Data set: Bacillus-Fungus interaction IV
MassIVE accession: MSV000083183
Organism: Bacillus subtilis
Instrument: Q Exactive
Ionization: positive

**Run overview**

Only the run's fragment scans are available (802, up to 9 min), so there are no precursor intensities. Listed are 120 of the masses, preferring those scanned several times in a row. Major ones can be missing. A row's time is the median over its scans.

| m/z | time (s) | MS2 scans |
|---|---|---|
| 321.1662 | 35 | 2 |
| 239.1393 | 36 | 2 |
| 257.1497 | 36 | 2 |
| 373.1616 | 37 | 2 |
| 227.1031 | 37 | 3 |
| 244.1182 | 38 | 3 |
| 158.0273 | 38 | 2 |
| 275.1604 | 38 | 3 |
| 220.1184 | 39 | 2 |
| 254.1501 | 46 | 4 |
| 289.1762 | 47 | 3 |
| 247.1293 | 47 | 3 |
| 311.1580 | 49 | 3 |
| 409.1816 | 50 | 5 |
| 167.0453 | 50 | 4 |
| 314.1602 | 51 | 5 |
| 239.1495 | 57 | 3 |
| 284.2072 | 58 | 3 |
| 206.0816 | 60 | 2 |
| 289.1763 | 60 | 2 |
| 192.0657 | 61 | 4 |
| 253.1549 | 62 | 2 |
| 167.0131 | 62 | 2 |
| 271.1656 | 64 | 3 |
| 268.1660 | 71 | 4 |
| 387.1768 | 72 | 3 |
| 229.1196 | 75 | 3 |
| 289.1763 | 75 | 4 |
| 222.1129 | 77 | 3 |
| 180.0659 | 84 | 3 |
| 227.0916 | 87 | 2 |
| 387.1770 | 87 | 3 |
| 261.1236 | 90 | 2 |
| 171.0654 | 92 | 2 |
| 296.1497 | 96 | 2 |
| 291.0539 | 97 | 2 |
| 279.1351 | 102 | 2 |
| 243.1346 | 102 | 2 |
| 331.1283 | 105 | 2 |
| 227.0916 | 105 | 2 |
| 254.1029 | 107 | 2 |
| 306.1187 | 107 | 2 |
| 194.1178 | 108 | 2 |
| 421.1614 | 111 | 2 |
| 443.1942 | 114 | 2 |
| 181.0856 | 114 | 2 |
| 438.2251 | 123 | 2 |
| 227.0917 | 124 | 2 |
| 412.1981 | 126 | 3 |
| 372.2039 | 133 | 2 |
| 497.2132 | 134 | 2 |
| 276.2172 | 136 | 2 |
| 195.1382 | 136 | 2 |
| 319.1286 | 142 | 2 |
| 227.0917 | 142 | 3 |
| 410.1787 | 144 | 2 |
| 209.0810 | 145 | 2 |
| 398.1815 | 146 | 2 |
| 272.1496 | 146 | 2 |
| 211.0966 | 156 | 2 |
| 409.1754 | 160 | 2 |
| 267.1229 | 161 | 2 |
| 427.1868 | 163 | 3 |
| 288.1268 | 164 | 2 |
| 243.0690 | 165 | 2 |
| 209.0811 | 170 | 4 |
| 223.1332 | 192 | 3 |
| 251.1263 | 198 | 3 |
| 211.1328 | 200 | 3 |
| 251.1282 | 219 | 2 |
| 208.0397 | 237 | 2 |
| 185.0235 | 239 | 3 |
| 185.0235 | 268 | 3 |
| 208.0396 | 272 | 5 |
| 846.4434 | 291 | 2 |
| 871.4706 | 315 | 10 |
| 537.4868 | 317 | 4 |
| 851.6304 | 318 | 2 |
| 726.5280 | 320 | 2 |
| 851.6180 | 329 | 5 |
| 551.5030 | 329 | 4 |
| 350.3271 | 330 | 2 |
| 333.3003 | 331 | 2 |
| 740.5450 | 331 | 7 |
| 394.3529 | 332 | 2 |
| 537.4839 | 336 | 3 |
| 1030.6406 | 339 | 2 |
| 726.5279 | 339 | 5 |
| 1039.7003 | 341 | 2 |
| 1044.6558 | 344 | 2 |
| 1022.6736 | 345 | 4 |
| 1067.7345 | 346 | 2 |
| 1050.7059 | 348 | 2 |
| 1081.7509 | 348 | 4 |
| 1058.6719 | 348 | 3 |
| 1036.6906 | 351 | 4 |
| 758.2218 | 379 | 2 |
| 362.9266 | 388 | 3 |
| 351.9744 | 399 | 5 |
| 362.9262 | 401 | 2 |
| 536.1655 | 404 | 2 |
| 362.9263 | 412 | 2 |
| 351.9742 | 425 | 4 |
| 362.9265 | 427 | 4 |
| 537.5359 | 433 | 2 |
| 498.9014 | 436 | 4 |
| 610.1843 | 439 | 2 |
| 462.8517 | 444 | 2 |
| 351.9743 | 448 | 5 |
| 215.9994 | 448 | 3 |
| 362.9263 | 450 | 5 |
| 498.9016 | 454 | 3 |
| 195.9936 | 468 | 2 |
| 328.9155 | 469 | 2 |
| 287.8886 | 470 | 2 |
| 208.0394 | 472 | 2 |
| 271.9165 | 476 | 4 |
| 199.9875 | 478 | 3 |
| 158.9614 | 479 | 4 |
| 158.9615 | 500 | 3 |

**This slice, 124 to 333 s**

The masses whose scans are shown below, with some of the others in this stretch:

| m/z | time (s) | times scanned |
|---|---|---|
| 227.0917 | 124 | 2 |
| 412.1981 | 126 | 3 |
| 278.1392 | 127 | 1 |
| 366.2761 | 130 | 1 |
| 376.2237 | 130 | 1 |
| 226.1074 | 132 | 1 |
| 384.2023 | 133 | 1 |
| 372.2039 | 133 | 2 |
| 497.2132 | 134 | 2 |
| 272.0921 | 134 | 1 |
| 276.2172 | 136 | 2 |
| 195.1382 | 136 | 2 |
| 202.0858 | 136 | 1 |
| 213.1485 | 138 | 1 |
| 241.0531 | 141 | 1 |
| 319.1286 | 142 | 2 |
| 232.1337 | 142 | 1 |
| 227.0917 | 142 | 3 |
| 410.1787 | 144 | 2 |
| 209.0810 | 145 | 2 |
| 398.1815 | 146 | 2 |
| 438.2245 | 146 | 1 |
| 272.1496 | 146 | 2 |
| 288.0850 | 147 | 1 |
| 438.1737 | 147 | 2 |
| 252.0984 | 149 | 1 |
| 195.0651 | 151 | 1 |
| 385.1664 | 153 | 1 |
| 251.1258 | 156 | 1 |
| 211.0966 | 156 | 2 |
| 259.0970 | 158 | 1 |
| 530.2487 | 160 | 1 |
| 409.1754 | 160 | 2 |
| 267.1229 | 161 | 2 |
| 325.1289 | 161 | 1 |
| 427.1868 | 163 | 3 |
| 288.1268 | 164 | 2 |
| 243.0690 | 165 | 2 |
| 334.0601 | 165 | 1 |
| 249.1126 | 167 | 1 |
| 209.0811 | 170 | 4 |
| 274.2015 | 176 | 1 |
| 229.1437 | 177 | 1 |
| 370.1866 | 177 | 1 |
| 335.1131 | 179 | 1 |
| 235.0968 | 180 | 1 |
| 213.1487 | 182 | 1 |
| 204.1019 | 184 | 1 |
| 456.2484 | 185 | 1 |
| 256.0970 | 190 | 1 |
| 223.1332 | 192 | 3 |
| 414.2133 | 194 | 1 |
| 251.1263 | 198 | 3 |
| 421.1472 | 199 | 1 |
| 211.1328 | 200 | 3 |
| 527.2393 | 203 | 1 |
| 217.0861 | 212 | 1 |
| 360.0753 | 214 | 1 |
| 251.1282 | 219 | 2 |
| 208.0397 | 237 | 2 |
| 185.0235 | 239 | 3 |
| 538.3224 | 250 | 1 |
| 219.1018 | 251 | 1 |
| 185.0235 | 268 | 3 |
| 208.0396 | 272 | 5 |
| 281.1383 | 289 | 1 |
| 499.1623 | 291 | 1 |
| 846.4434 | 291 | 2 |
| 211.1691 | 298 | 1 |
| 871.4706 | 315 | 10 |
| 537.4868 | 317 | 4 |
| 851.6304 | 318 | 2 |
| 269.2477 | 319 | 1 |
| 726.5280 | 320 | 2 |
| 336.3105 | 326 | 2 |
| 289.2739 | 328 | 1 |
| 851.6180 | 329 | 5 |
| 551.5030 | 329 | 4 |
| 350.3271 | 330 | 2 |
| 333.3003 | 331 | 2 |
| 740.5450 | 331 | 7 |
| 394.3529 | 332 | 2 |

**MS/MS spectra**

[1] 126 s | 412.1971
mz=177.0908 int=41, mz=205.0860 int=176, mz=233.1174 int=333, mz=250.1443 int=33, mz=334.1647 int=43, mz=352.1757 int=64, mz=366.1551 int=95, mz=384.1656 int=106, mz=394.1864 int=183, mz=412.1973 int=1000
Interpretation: Best formula C20H29NO8 as [M+H]+; not identified further.
Peak formulas, by exact mass:
  177.0908 C11H13O2+
  205.0860 C12H13O3+
  233.1174 C14H17O3+
  250.1443 C14H20NO3+
  334.1647 C18H24NO5+
  352.1757 C18H26NO6+
  366.1551 C18H24NO7+
  384.1656 C18H26NO8+
  394.1864 C20H28NO7+
  412.1973 C20H30NO8+ precursor

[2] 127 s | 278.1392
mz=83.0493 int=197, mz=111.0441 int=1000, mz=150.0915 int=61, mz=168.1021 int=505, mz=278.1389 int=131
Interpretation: Likely formula C15H19NO4 ([M+H]+, ion C15H20NO4+). Confidence 0.91.
Peak formulas, by exact mass:
  83.0493 C5H7O+
  111.0441 C6H7O2+
  150.0915 C9H12NO+
  168.1021 C9H14NO2+
  278.1389 C15H20NO4+ precursor

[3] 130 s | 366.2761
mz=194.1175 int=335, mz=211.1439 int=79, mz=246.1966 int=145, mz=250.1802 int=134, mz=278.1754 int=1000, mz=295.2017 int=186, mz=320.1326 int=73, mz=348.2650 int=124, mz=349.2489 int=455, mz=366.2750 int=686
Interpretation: Tentative composition C20H36N3O3+. Confidence 0.68.
Peak formulas, by exact mass:
  194.1175 C11H16NO2+
  211.1439 C11H19N2O2+
  246.1966 C15H24N3+
  250.1802 C15H24NO2+
  278.1754 C16H24NO3+
  295.2017 C16H27N2O3+
  348.2650 C20H34N3O2+
  349.2489 C20H33N2O3+
  366.2750 C20H36N3O3+ precursor

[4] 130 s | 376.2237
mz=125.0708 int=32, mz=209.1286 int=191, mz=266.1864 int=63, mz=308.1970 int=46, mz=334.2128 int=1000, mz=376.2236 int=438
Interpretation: Likely formula C20H29N3O4 ([M+H]+, ion C20H30N3O4+). Confidence 0.90.
Peak formulas, by exact mass:
  209.1286 C11H17N2O2+
  266.1864 C14H24N3O2+
  308.1970 C16H26N3O3+
  334.2128 C18H28N3O3+
  376.2236 C20H30N3O4+ precursor

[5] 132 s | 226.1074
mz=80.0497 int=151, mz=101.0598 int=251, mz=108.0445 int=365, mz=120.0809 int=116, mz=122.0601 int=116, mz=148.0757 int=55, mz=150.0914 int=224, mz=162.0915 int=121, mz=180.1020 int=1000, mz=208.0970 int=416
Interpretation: Likely formula C11H15NO4 ([M+H]+, ion C11H16NO4+). Confidence 0.98.
Peak formulas, by exact mass:
  80.0497 C5H6N+
  101.0598 C5H9O2+
  108.0445 C6H6NO+
  120.0809 C8H10N+
  122.0601 C7H8NO+
  148.0757 C9H10NO+
  150.0914 C9H12NO+
  162.0915 C10H12NO+
  180.1020 C10H14NO2+
  208.0970 C11H14NO3+
Chance of each structure for C11H15NO4 [M+H]+:
  5-[2-formyl-5-(hydroxymethyl)pyrrol-1-yl]pentanoic acid, O=Cc1ccc(CO)n1CCCCC(=O)O (in silico), p=11%
  none of these, p=89%

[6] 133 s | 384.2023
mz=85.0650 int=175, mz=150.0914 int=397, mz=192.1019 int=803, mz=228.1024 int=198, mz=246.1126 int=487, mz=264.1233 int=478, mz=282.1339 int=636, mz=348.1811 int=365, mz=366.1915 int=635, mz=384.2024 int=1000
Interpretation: Likely formula C19H29NO7 ([M+H]+, ion C19H30NO7+). Confidence 0.94.
Peak formulas, by exact mass:
  85.0650 C5H9O+
  150.0914 C9H12NO+
  192.1019 C11H14NO2+
  264.1233 C14H18NO4+
  282.1339 C14H20NO5+
  348.1811 C19H26NO5+
  366.1915 C19H28NO6+
  384.2024 C19H30NO7+ precursor

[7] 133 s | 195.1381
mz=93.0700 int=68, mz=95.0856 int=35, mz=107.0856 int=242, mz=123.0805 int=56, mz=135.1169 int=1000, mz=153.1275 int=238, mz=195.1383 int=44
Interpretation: Ion formula C12H19O2+; adduct and structure open. Confidence 1.00.
Peak formulas, by exact mass:
  93.0700 C7H9+
  107.0856 C8H11+
  123.0805 C8H11O+
  135.1169 C10H15+
  153.1275 C10H17O+
  195.1383 C12H19O2+ precursor

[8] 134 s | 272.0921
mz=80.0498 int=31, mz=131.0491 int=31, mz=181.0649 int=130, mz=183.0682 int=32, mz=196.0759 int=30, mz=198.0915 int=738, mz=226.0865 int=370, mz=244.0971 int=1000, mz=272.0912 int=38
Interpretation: Ion formula C15H14NO4+; adduct and structure open. Confidence 0.99. Likely class: Carboxylic acids and derivatives.
Peak formulas, by exact mass:
  181.0649 C13H9O+
  198.0915 C13H12NO+
  226.0865 C14H12NO2+
  244.0971 C14H14NO3+
  272.0912 C15H14NO4+ precursor
Chance of each structure for C15H13NO4 [M+H]+:
  O=Cc1ccc2n1C(Cc1ccc(O)cc1)C(=O)OC2, p=12%
  none of these, p=88%

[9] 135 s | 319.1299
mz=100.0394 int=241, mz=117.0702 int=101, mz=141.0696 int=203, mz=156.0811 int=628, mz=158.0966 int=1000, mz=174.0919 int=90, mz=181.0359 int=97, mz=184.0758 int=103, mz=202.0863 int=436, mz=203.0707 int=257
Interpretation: Tentative composition C16H19N2O5+. Another ion of the same compound would help confirm this. Confidence 0.54.
Peak formulas, by exact mass:
  100.0394 C4H6NO2+
  117.0702 C9H9+
  141.0696 C11H9+
  156.0811 C11H10N+
  158.0966 C11H12N+
  174.0919 C11H12NO+
  184.0758 C12H10NO+
  202.0863 C12H12NO2+
  203.0707 C12H11O3+

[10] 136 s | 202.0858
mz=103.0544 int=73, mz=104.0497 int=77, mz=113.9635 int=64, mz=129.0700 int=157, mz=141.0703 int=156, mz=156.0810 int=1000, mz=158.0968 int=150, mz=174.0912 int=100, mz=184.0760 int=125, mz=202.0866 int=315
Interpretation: Tentative composition C12H12NO2+. This spectrum alone may not be enough to confirm it. Confidence 0.84.
Peak formulas, by exact mass:
  103.0544 C8H7+
  104.0497 C7H6N+
  129.0700 C10H9+
  141.0703 C11H9+
  156.0810 C11H10N+
  158.0968 C11H12N+
  174.0912 C11H12NO+
  184.0760 C12H10NO+
  202.0866 C12H12NO2+ precursor

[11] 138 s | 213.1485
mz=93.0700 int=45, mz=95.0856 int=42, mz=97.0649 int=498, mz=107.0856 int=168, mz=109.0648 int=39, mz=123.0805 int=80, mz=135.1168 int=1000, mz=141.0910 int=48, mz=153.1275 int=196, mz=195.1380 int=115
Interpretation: Level 3: related to the [M+H]+ ion of delta-Decalactone, CCCCCC1CCCC(=O)O1, with +C2H2O (+42.0106 Da). Ion C12H21O3+, neutral C12H20O3. Probably an acetyl group added; the site is not known. Treat the relationship as a lead only.
Peak formulas, by exact mass:
  93.0700 C7H9+
  95.0856 C7H11+
  97.0649 C6H9O+
  107.0856 C8H11+
  123.0805 C8H11O+
  135.1168 C10H15+
  141.0910 C8H13O2+
  153.1275 C10H17O+
  195.1380 C12H19O2+

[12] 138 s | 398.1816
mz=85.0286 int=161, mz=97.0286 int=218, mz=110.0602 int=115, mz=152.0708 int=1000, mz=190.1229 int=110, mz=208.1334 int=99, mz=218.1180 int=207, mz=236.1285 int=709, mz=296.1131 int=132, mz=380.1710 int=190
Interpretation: Ion formula C19H28NO8+; adduct and structure open. Confidence 1.00.
Peak formulas, by exact mass:
  85.0286 C4H5O2+
  97.0286 C5H5O2+
  110.0602 C6H8NO+
  152.0708 C8H10NO2+
  190.1229 C12H16NO+
  208.1334 C12H18NO2+
  218.1180 C13H16NO2+
  236.1285 C13H18NO3+
  296.1131 C14H18NO6+
  380.1710 C19H26NO7+

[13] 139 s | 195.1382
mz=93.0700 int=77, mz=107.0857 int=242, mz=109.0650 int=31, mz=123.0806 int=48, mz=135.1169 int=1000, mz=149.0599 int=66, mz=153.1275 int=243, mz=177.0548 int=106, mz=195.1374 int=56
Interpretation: Comes out with scan 11, and together they fit one molecule, C12H20O3, as [M+H]+ there and [M+H-H2O]+ here. The ion is then C12H19O2+.
Peak formulas, by exact mass:
  93.0700 C7H9+
  107.0857 C8H11+
  123.0806 C8H11O+
  135.1169 C10H15+
  153.1275 C10H17O+
  195.1374 C12H19O2+ precursor

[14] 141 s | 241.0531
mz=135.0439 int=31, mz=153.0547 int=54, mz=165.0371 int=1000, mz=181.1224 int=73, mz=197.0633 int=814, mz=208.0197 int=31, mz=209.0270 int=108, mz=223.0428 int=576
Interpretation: Tentative composition C11H13O4S+. Confidence 0.68.
Peak formulas, by exact mass:
  153.0547 C8H9O3+
  165.0371 C9H9OS+
  197.0633 C10H13O2S+
  209.0270 C10H9O3S+
  223.0428 C11H11O3S+

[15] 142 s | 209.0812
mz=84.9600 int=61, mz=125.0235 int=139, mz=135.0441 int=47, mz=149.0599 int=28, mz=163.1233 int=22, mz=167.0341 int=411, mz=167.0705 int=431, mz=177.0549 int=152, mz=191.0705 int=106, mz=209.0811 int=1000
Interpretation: Ion formula C11H13O4+; adduct and structure open. Confidence 1.00.
Peak formulas, by exact mass:
  125.0235 C6H5O3+
  135.0441 C8H7O2+
  149.0599 C9H9O2+
  167.0341 C8H7O4+
  167.0705 C9H11O3+
  177.0549 C10H9O3+
  191.0705 C11H11O3+
  209.0811 C11H13O4+ precursor

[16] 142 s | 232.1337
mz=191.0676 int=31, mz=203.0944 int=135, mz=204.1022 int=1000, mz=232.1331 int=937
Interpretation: Likely formula C14H17NO2 ([M+H]+, ion C14H18NO2+). Confidence 0.75.
Peak formulas, by exact mass:
  203.0944 C12H13NO2+•
  204.1022 C12H14NO2+
  232.1331 C14H18NO2+ precursor
Chance of each structure for C14H17NO2 [M+H]+:
  7-Diethylamino-4-methylcoumarin, CCN(CC)c1ccc2c(C)cc(=O)oc2c1, p=17%
  none of these, p=83%

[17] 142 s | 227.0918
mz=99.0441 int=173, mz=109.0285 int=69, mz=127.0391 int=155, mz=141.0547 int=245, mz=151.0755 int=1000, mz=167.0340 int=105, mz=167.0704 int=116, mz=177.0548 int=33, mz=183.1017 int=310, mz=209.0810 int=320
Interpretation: Likely formula C11H14O5 ([M+H]+, ion C11H15O5+). Confidence 0.88.
Peak formulas, by exact mass:
  99.0441 C5H7O2+
  109.0285 C6H5O2+
  127.0391 C6H7O3+
  141.0547 C7H9O3+
  151.0755 C9H11O2+
  167.0340 C8H7O4+
  167.0704 C9H11O3+
  183.1017 C10H15O3+
  209.0810 C11H13O4+
Chance of each structure for C11H14O5 [M+H]+:
  COC1=CC(=O)OC2(C)OCC(C)C(O)=C12, p=18%
  Sarracenin, COC(=O)C1=COC2OC3CC1C2C(C)O3, p=11%
  COC(=O)C1=COC2OC3OC(C)CC2C13, p=6%
  COC(=O)C1=COC(C)C2COC(=O)CC12, p=3%
  none of these, p=62%

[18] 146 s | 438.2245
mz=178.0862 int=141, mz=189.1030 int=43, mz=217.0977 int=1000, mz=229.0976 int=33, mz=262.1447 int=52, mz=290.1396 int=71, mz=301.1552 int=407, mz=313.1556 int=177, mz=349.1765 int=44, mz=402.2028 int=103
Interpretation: Likely formula C21H31N3O7 ([M+H]+, ion C21H32N3O7+). Confidence 0.75.
Peak formulas, by exact mass:
  178.0862 C10H12NO2+
  189.1030 C11H13N2O+
  217.0977 C12H13N2O2+
  262.1447 C15H20NO3+
  290.1396 C16H20NO4+
  301.1552 C17H21N2O3+
  313.1556 C18H21N2O3+
  349.1765 C18H25N2O5+
  402.2028 C21H28N3O5+

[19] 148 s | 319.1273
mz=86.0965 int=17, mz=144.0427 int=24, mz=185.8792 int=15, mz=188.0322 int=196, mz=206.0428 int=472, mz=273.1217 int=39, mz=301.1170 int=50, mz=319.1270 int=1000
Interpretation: Likely formula C14H20N2O5 ([M+Na]+, ion C14H20N2NaO5+). Confidence 0.96. Likely class: Carboxylic acids and derivatives.
Peak formulas, by exact mass:
  144.0427 C7H7NNaO+
  188.0322 C8H7NNaO3+
  206.0428 C8H9NNaO4+
  273.1217 C13H18N2NaO3+
  301.1170 C14H18N2NaO4+
  319.1270 C14H20N2NaO5+ precursor
Chance of each structure for C14H20N2O5 [M+Na]+:
  CCC(C)C(NC(=O)CCCN1C(=O)C=CC1=O)C(=O)O (in silico), p=6%
  CC(C)CC(NC(=O)CCCN1C(=O)C=CC1=O)C(=O)O (in silico), p=5%
  none of these, p=89%

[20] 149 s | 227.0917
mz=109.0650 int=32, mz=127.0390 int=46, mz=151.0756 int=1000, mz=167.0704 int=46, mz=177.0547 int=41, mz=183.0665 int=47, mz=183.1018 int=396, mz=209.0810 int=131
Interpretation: Likely formula C11H14O5 ([M+H]+, ion C11H15O5+). Confidence 0.88.
Peak formulas, by exact mass:
  127.0390 C6H7O3+
  151.0756 C9H11O2+
  167.0704 C9H11O3+
  177.0547 C10H9O3+
  183.0665 C9H11O4+
  183.1018 C10H15O3+
  209.0810 C11H13O4+
Chance of each structure for C11H14O5 [M+H]+:
  COC1=CC(=O)OC2(C)OCC(C)C(O)=C12, p=18%
  Sarracenin, COC(=O)C1=COC2OC3CC1C2C(C)O3, p=11%
  COC(=O)C1=COC2OC3OC(C)CC2C13, p=6%
  COC(=O)C1=COC(C)C2COC(=O)CC12, p=3%
  none of these, p=62%

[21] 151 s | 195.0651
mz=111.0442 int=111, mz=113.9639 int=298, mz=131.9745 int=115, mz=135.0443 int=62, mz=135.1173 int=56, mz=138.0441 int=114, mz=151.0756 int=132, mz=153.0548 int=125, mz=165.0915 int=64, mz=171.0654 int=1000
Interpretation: Likely formula C10H10O4 ([M+H]+, ion C10H11O4+).

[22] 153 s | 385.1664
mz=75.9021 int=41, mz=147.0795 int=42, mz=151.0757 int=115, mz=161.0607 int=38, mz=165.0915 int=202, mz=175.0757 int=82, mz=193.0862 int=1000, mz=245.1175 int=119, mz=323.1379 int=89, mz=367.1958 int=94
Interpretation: The ion at 193.0862 would be the monomer if this is a proton-bound dimer. Ranked ion formulas (unconfirmed): C22H25O6+ 0.25. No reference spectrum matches.

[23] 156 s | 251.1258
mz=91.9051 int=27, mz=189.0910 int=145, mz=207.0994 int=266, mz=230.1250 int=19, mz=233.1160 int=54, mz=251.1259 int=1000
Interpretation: Likely formula C12H20O4 ([M+Na]+, ion C12H20NaO4+). Confidence 0.72.
Peak formulas, by exact mass:
  207.0994 C10H16NaO3+
  233.1160 C12H18NaO3+
  251.1259 C12H20NaO4+ precursor

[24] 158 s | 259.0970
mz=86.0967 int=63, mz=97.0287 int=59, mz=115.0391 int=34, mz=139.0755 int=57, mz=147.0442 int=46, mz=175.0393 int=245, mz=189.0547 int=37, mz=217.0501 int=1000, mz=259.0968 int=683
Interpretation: Likely formula C15H14O4 ([M+H]+, ion C15H15O4+). Confidence 0.80.
Peak formulas, by exact mass:
  97.0287 C5H5O2+
  139.0755 C8H11O2+
  147.0442 C9H7O2+
  175.0393 C10H7O3+
  217.0501 C12H9O4+
  259.0968 C15H15O4+ precursor
Chance of each structure for C15H14O4 [M+H]+:
  4-(5-formyl-2-furanyl)benzoic acid propyl ester, CCCOC(=O)c1ccc(-c2ccc(C=O)o2)cc1, p=26%
  none of these, p=74%

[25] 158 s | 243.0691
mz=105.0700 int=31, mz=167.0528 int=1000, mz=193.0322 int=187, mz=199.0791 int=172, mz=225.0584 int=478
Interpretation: Likely formula C11H14O4S ([M+H]+, ion C11H15O4S+). Confidence 0.99.
Peak formulas, by exact mass:
  167.0528 C9H11OS+
  193.0322 C10H9O2S+
  199.0791 C10H15O2S+
  225.0584 C11H13O3S+
Chance of each structure for C11H14O4S [M+H]+:
  COC(=CC(=O)O)C1=C(C)SC(C)CC1=O, p=44%
  COC(=CC(=O)O)C1=C(C)SC(=O)CC1C, p=18%
  3,4-diethyl-5-methoxycarbonylthiophene-2-carboxylic acid, CCc1c(C(=O)O)sc(C(=O)OC)c1CC, p=3%
  none of these, p=35%

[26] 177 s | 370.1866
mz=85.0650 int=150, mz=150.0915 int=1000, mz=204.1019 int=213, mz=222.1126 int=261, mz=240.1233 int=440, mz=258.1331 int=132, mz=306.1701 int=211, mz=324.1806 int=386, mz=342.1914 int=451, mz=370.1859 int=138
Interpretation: Likely formula C18H27NO7 ([M+H]+, ion C18H28NO7+). Confidence 0.83.
Peak formulas, by exact mass:
  85.0650 C5H9O+
  150.0915 C9H12NO+
  204.1019 C12H14NO2+
  222.1126 C12H16NO3+
  240.1233 C12H18NO4+
  258.1331 C12H20NO5+
  306.1701 C17H24NO4+
  324.1806 C17H26NO5+
  342.1914 C17H28NO6+
  370.1859 C18H28NO7+ precursor

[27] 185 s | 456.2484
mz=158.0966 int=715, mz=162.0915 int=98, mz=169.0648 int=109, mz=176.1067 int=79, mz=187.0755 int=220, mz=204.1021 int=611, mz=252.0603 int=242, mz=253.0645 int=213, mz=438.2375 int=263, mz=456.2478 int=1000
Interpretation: Losses from the precursor: H2O to 438.2375. Ranked ion formulas (unconfirmed): C25H34N3O5+ 0.79. Top candidate: [M+H]+ of C25H33N3O5. Under C25H34N3O5+: peaks explained: 438.2375 C25H32N3O4+, 252.0603 C10H10N3O5+, 204.1021 C12H14NO2+, 187.0755 C12H11O2+, 176.1067 C11H14NO+, 169.0648 C12H9O+, 162.0915 C10H12NO+, 158.0966 C11H12N+. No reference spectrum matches.

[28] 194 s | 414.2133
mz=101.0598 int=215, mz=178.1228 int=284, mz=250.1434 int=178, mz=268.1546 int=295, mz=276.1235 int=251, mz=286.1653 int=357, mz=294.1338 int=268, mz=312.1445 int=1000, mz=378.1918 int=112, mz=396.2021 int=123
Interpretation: Likely formula C20H31NO8 ([M+H]+, ion C20H32NO8+). Confidence 0.81.
Peak formulas, by exact mass:
  101.0598 C5H9O2+
  178.1228 C11H16NO+
  250.1434 C14H20NO3+
  268.1546 C14H22NO4+
  286.1653 C14H24NO5+
  294.1338 C15H20NO5+
  312.1445 C15H22NO6+
  378.1918 C20H28NO6+
  396.2021 C20H30NO7+

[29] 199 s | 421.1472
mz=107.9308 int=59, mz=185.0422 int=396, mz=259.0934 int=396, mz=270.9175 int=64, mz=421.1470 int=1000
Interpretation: Likely formula C19H26O9 ([M+Na]+, ion C19H26NaO9+). Confidence 0.72.
Peak formulas, by exact mass:
  185.0422 C6H10NaO5+
  259.0934 C13H16NaO4+
  421.1470 C19H26NaO9+ precursor
Chance of each structure for C19H26O9 [M+Na]+:
  COc1cc2c(cc1C(=O)OC1OC(CO)C(O)C(O)C1O)CCC(C)(C)O2, p=37%
  COc1cc(C=CC(=O)CC2OC(CO)C(O)C(O)C2O)cc(OC)c1OC, p=7%
  none of these, p=56%

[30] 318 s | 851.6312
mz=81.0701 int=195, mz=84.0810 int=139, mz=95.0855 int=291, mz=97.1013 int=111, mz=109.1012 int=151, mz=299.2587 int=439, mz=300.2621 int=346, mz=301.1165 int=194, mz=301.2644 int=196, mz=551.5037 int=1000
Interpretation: Low-mass fragments fit 109.1012 C8H13+, 97.1013 C7H13+, 95.0855 C7H11+, 84.0810 C5H10N+, 81.0701 C6H9+. No formula scored well. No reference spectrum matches.

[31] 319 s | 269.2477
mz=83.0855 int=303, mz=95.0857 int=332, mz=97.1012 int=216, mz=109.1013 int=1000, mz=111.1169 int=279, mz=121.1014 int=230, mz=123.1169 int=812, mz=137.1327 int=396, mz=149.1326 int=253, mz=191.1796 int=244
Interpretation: Likely formula C17H32O2 ([M+H]+, ion C17H33O2+). Confidence 0.83.
Peak formulas, by exact mass:
  83.0855 C6H11+
  95.0857 C7H11+
  97.1012 C7H13+
  109.1013 C8H13+
  111.1169 C8H15+
  121.1014 C9H13+
  123.1169 C9H15+
  137.1327 C10H17+
  191.1796 C14H23+

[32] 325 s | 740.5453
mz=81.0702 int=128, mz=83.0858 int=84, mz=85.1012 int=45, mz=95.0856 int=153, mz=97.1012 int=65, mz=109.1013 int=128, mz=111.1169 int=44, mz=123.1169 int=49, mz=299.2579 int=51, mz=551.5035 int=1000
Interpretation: Level 3: PG 32:0 | C38H75O10P | [M+NH4]+.
Peak formulas, by exact mass:
  81.0702 C6H9+
  83.0858 C6H11+
  85.1012 C6H13+
  95.0856 C7H11+
  97.1012 C7H13+
  109.1013 C8H13+
  111.1169 C8H15+
  123.1169 C9H15+
  299.2579 C18H35O3+
  551.5035 C35H67O4+

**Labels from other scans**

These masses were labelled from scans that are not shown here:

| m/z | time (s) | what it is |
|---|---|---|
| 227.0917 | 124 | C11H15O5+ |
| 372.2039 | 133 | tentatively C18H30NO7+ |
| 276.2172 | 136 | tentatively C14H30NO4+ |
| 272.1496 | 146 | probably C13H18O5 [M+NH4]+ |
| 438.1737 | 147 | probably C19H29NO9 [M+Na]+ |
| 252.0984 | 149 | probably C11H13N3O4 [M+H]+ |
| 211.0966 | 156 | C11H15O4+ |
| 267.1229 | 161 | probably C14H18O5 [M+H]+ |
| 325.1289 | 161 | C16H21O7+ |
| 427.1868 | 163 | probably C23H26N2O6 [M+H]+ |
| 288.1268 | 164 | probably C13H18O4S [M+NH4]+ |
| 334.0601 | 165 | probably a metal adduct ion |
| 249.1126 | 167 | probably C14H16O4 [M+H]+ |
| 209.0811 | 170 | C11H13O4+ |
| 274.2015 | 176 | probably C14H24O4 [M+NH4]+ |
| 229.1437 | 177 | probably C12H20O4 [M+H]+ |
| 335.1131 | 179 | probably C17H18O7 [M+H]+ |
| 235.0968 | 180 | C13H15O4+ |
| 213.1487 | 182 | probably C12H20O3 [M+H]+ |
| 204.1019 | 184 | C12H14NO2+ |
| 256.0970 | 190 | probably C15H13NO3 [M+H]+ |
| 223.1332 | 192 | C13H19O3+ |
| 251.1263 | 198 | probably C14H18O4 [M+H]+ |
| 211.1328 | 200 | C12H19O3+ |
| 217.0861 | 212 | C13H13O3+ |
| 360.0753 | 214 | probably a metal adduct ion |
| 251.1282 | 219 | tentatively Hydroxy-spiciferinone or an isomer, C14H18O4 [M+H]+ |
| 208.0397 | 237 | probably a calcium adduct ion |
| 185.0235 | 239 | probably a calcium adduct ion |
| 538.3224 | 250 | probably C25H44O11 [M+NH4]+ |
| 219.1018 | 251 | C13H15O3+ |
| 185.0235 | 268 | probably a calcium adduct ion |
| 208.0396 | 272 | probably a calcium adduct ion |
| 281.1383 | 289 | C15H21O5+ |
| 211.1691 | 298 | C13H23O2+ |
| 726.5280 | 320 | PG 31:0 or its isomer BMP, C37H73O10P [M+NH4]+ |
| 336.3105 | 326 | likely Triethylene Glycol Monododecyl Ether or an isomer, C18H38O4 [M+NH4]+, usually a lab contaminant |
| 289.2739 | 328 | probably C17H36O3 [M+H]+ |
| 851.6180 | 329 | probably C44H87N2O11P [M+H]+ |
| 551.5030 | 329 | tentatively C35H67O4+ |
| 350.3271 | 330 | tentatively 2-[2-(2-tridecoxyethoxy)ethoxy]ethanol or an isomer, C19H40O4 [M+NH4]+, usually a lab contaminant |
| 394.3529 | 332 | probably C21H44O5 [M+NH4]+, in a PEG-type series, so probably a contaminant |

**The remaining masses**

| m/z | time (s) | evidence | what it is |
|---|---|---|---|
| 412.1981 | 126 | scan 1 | probably C20H29NO8 [M+H]+ |
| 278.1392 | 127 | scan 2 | probably C15H19NO4 [M+H]+ |
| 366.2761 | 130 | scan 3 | tentatively C20H36N3O3+ |
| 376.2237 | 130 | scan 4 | probably C20H29N3O4 [M+H]+ |
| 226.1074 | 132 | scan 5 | probably C11H15NO4 [M+H]+ |
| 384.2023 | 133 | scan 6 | probably C19H29NO7 [M+H]+ |
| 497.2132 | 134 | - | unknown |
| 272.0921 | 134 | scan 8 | C15H14NO4+ |
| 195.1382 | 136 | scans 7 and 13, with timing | probably [M+H-H2O]+ of the molecule that gives 213.1485 (C12H20O3) |
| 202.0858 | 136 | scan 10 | tentatively C12H12NO2+ |
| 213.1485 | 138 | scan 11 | probably C12H20O3 [M+H]+ |
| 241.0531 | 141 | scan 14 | tentatively C11H13O4S+ |
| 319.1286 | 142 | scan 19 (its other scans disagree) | probably C14H20N2O5 [M+Na]+ |
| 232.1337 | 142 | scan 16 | probably C14H17NO2 [M+H]+ |
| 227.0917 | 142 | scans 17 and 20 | probably C11H14O5 [M+H]+ |
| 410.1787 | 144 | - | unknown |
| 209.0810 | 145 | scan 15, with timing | probably [M+H-H2O]+ of the molecule that gives 227.0917 (C11H14O5) |
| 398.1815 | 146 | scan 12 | C19H28NO8+ |
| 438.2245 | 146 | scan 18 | probably C21H31N3O7 [M+H]+ |
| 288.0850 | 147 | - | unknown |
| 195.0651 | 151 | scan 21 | probably C10H10O4 [M+H]+ |
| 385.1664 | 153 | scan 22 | unknown |
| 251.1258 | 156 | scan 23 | probably C12H20O4 [M+Na]+ |
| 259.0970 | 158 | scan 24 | probably C15H14O4 [M+H]+ |
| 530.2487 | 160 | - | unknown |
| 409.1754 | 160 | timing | probably [M+H-H2O]+ of the molecule that gives 427.1868 (C23H26N2O6) |
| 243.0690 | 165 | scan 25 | probably C11H14O4S [M+H]+ |
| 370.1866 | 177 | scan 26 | probably C18H27NO7 [M+H]+ |
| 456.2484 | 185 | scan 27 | unknown |
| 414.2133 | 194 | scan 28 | probably C20H31NO8 [M+H]+ |
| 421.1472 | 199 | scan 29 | probably C19H26O9 [M+Na]+ |
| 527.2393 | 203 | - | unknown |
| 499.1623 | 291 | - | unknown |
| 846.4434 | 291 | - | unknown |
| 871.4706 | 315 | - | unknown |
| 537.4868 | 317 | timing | probably [2M+H]+ of the molecule that gives 269.2477 (C17H32O2) |
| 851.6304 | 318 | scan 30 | unknown |
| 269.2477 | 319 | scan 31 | probably C17H32O2 [M+H]+ |
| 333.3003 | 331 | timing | probably [M+H]+ of the molecule that gives 350.3271 (tentatively 2-[2-(2-tridecoxyethoxy)ethoxy]ethanol or an isomer), usually a lab contaminant |
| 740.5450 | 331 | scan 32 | PG 32:0 or its isomer BMP, C38H75O10P [M+NH4]+ |

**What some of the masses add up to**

- At 138 s, 2 masses probably come from one molecule, C12H20O3: 213.1485 [M+H]+ and 195.1382 [M+H-H2O]+.
- At 142 s, 2 masses probably come from one molecule, C11H14O5: 227.0917 [M+H]+ and 209.0810 [M+H-H2O]+.
- At 163 s, 2 masses probably come from one molecule, C23H26N2O6: 427.1868 [M+H]+ and 409.1754 [M+H-H2O]+.
- At 319 s, 2 masses probably come from one molecule, C17H32O2: 269.2477 [M+H]+ and 537.4868 [2M+H]+.
- At 330 s, 2 masses probably come from one molecule, tentatively 2-[2-(2-tridecoxyethoxy)ethoxy]ethanol or an isomer (C19H40O4), usually a lab contaminant: 350.3271 [M+NH4]+ and 333.3003 [M+H]+.